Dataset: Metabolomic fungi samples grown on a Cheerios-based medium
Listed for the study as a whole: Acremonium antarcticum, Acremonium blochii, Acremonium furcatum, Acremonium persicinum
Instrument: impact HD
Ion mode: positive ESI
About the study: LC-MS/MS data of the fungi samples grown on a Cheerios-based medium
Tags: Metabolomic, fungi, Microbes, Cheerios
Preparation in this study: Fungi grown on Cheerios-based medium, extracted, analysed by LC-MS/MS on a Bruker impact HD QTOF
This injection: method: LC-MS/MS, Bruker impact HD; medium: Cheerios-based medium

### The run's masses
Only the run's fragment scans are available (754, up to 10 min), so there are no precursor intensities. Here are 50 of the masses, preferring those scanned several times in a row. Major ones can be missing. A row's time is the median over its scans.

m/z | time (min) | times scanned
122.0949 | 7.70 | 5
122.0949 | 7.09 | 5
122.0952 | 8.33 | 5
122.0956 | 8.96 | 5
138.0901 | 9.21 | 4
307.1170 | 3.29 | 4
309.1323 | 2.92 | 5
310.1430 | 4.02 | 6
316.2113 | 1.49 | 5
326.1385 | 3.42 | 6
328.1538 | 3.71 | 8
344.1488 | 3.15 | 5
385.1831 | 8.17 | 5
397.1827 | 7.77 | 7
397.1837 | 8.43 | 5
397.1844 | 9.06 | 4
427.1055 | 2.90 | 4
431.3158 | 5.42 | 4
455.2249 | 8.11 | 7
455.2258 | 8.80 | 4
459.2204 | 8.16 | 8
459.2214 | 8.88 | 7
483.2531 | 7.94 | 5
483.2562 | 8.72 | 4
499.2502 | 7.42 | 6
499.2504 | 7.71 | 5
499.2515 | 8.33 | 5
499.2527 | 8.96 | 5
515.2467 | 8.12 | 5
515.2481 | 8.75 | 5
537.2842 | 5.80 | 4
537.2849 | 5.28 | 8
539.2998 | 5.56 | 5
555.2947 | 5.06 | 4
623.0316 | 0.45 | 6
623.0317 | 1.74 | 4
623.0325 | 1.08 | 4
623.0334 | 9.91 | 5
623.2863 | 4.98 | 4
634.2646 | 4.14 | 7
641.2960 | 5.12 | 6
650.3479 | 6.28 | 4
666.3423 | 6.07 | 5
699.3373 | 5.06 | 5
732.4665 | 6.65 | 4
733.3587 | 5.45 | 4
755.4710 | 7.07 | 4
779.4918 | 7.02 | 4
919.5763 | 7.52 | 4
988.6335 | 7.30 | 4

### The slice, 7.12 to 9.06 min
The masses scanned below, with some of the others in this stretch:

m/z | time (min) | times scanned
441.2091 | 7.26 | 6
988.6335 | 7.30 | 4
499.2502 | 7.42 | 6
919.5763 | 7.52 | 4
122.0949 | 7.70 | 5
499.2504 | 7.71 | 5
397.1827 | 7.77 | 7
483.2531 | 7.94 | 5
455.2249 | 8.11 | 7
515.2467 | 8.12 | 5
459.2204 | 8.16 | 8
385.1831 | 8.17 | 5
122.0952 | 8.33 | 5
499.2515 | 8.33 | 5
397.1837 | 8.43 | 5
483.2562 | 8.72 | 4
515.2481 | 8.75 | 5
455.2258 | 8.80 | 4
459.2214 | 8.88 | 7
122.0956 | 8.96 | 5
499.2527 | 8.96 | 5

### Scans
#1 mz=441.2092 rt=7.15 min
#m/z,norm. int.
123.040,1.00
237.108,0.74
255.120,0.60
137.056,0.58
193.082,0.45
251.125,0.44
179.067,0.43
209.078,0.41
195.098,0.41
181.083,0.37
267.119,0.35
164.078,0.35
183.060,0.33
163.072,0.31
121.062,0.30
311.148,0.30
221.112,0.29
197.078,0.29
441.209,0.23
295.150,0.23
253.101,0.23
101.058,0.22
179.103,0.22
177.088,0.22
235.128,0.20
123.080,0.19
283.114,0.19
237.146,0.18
Likely formula C20H34O9 ([M+Na]+, ion C20H34NaO9+). This scan alone may not settle the call. Confidence 0.81.
Peak assignments: 441.209 C20H34NaO9+ precursor | 295.150 C14H24NaO5+ | 283.114 C12H20NaO6+ | 267.119 C12H20NaO5+ | 237.108 C11H18NaO4+ | 235.128 C12H20NaO3+ | 221.112 C11H18NaO3+ | 209.078 C11H13O4+ | 197.078 C8H14NaO4+ | 195.098 C9H16NaO3+ | 193.082 C9H14NaO3+ | 183.060 C7H12NaO4+ | 181.083 C8H14NaO3+ | 179.103 C9H16NaO2+ | 179.067 C8H12NaO3+ | 177.088 C9H14NaO2+ | 163.072 C8H12NaO2+ | 137.056 C6H10NaO2+ | 123.080 C8H11O+ | 121.062 C6H10NaO+ | 101.058 C5H9O2+

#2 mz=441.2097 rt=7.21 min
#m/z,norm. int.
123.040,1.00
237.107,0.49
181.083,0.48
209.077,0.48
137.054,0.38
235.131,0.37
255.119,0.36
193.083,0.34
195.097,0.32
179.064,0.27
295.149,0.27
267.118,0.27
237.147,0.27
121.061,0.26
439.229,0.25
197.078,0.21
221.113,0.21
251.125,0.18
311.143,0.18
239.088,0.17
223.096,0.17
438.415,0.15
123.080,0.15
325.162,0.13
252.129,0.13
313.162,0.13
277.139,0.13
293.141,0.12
Likely formula C20H34O9 ([M+Na]+, ion C20H34NaO9+). This scan alone may not settle the call. Confidence 0.81.
Peak assignments: 325.162 C17H25O6+ | 313.162 C16H25O6+ | 311.143 C14H24NaO6+ | 295.149 C14H24NaO5+ | 277.139 C14H22NaO4+ | 267.118 C12H20NaO5+ | 255.119 C11H20NaO5+ | 251.125 C14H19O4+ | 237.147 C14H21O3+ | 237.107 C11H18NaO4+ | 235.131 C14H19O3+ | 223.096 C12H15O4+ | 221.113 C11H18NaO3+ | 209.077 C9H14NaO4+ | 197.078 C10H13O4+ | 195.097 C9H16NaO3+ | 181.083 C8H14NaO3+ | 123.080 C8H11O+ | 121.061 C6H10NaO+

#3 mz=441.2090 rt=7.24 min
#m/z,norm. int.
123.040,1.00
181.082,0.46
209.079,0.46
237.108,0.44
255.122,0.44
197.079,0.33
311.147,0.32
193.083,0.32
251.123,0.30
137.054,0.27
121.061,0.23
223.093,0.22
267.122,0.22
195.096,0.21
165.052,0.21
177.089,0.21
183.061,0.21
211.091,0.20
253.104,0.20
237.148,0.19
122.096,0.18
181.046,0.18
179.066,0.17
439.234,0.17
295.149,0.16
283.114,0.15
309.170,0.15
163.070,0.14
Likely formula C20H34O9 ([M+Na]+, ion C20H34NaO9+). This scan alone may not settle the call. Confidence 0.81.
Peak assignments: 311.147 C16H23O6+ | 295.149 C14H24NaO5+ | 255.122 C13H19O5+ | 251.123 C12H20NaO4+ | 237.148 C14H21O3+ | 237.108 C11H18NaO4+ | 223.093 C10H16NaO4+ | 209.079 C11H13O4+ | 197.079 C10H13O4+ | 183.061 C7H12NaO4+ | 181.082 C8H14NaO3+ | 181.046 C7H10NaO4+ | 179.066 C8H12NaO3+ | 177.089 C11H13O2+ | 121.061 C6H10NaO+

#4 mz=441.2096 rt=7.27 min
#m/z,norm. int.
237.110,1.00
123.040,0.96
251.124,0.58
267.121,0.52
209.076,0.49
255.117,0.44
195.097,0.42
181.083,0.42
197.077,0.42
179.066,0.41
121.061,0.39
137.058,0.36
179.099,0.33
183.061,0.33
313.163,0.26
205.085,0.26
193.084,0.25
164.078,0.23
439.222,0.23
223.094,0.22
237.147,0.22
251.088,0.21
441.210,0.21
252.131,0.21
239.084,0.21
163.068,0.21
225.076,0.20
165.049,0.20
Likely formula C20H34O9 ([M+Na]+, ion C20H34NaO9+). This scan alone may not settle the call. Confidence 0.80.
Peak assignments: 441.210 C20H34NaO9+ precursor | 313.163 C16H25O6+ | 267.121 C14H19O5+ | 251.124 C12H20NaO4+ | 251.088 C11H16NaO5+ | 237.147 C14H21O3+ | 237.110 C13H17O4+ | 223.094 C12H15O4+ | 209.076 C9H14NaO4+ | 205.085 C12H13O3+ | 197.077 C8H14NaO4+ | 195.097 C9H16NaO3+ | 193.084 C11H13O3+ | 183.061 C7H12NaO4+ | 179.066 C8H12NaO3+ | 137.058 C8H9O2+ | 121.061 C6H10NaO+

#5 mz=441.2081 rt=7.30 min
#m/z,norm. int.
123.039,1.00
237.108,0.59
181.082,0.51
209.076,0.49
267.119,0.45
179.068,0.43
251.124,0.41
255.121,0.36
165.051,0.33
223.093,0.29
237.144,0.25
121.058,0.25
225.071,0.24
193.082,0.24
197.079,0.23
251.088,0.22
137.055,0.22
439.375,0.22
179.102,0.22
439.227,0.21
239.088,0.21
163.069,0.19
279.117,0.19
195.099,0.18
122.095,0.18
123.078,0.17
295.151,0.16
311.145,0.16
Likely formula C20H34O9 ([M+Na]+, ion C20H34NaO9+). This scan alone may not settle the call. Confidence 0.80.
Peak assignments: 295.151 C16H23O5+ | 279.117 C13H20NaO5+ | 267.119 C12H20NaO5+ | 255.121 C13H19O5+ | 251.124 C12H20NaO4+ | 239.088 C10H16NaO5+ | 237.144 C12H22NaO3+ | 237.108 C11H18NaO4+ | 225.071 C9H14NaO5+ | 223.093 C10H16NaO4+ | 209.076 C9H14NaO4+ | 197.079 C10H13O4+ | 193.082 C9H14NaO3+ | 181.082 C8H14NaO3+ | 179.102 C9H16NaO2+ | 165.051 C7H10NaO3+ | 137.055 C6H10NaO2+ | 123.078 C6H12NaO+

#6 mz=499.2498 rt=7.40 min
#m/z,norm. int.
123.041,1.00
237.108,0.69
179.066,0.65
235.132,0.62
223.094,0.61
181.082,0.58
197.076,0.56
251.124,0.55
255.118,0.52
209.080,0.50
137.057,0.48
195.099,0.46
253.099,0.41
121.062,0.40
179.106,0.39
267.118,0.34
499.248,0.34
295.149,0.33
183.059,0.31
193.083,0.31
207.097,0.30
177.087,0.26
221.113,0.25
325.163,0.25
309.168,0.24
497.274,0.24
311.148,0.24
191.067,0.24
Ranked ion formulas (unconfirmed): C23H40NaO10+, score 0.08.

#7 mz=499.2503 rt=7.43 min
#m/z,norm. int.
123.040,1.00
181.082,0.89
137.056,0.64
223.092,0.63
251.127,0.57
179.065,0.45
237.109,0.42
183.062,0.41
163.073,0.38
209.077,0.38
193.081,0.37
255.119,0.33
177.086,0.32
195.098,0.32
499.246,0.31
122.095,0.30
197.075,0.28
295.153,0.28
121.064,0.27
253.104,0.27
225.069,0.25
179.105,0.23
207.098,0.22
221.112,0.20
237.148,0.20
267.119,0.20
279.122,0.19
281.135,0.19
Low-mass fragments fit 122.095 C8H12N+.

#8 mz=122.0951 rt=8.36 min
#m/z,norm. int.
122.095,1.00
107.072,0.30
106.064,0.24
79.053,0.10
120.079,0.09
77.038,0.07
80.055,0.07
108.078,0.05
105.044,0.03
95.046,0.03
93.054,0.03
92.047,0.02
Composition C8H12N+; not identified further. Confidence 0.92.
Peak assignments: 122.095 C8H12N+ precursor | 107.072 C7H9N+• | 106.064 C7H8N+ loss of CH4 | 79.053 C6H7+ loss of C2H5N | 77.038 C6H5+ loss of C2H7N

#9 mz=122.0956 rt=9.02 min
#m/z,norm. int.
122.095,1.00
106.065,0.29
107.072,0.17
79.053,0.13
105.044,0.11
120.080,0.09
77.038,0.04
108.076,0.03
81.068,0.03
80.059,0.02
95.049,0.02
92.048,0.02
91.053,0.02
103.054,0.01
Likely formula C8H11N ([M+H]+, ion C8H12N+). Confidence 0.89.
Chance of each structure for C8H11N [M+H]+: 2,4,6-Trimethylpyridine, Cc1cc(C)nc(C)c1: 0.21 | 3,5-Xylidine, Cc1cc(C)cc(N)c1: 0.04 | 2,3-Xylidine, Cc1cccc(N)c1C: 0.03 | 2,4-Dimethylaniline, Cc1ccc(N)c(C)c1: 0.03 | something else: 0.69
Peak assignments: 122.095 C8H12N+ precursor | 107.072 C7H9N+• | 106.065 C7H8N+ loss of CH4 | 92.048 C6H6N+ loss of C2H6 | 91.053 C7H7+ loss of CH5N | 79.053 C6H7+ loss of C2H5N | 77.038 C6H5+ loss of C2H7N

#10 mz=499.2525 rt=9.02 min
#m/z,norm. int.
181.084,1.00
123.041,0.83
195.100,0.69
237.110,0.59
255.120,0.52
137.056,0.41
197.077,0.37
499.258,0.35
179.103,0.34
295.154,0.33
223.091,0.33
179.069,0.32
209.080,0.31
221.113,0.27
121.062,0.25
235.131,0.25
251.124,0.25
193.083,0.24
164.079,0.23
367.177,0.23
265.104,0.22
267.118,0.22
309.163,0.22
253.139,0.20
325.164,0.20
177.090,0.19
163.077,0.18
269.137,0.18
Ion formula probably C23H40NaO10+. This scan alone may not settle the call. Confidence 0.61.
Peak assignments: 269.137 C14H21O5+ | 267.118 C12H20NaO5+ | 265.104 C14H17O5+ | 255.120 C13H19O5+ | 253.139 C12H22NaO4+ | 251.124 C12H20NaO4+ | 237.110 C13H17O4+ | 235.131 C14H19O3+ | 221.113 C11H18NaO3+ | 209.080 C11H13O4+ | 197.077 C8H14NaO4+ | 195.100 C11H15O3+ | 193.083 C9H14NaO3+ | 181.084 C10H13O3+ | 179.103 C9H16NaO2+ | 179.069 C10H11O3+ | 177.090 C11H13O2+ | 137.056 C6H10NaO2+ | 121.062 C6H10NaO+

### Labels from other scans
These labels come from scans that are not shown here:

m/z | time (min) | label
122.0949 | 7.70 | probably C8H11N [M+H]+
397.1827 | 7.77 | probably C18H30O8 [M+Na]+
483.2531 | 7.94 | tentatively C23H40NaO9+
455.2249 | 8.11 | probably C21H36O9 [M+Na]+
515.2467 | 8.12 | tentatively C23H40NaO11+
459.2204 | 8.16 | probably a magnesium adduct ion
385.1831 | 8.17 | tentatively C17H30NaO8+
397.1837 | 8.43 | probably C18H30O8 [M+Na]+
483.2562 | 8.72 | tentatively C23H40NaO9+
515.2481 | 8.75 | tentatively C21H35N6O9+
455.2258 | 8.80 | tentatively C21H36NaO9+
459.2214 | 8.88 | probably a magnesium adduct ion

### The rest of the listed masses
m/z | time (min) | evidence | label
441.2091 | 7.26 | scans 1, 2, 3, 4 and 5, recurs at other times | probably C20H34O9 [M+Na]+ (perhaps background, or a peak's tail)
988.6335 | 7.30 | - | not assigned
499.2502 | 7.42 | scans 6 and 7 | not assigned
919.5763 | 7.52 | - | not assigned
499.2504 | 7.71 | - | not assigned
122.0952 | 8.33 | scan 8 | C8H12N+
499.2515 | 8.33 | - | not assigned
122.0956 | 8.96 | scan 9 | probably C8H11N [M+H]+
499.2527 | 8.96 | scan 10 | tentatively C23H40NaO10+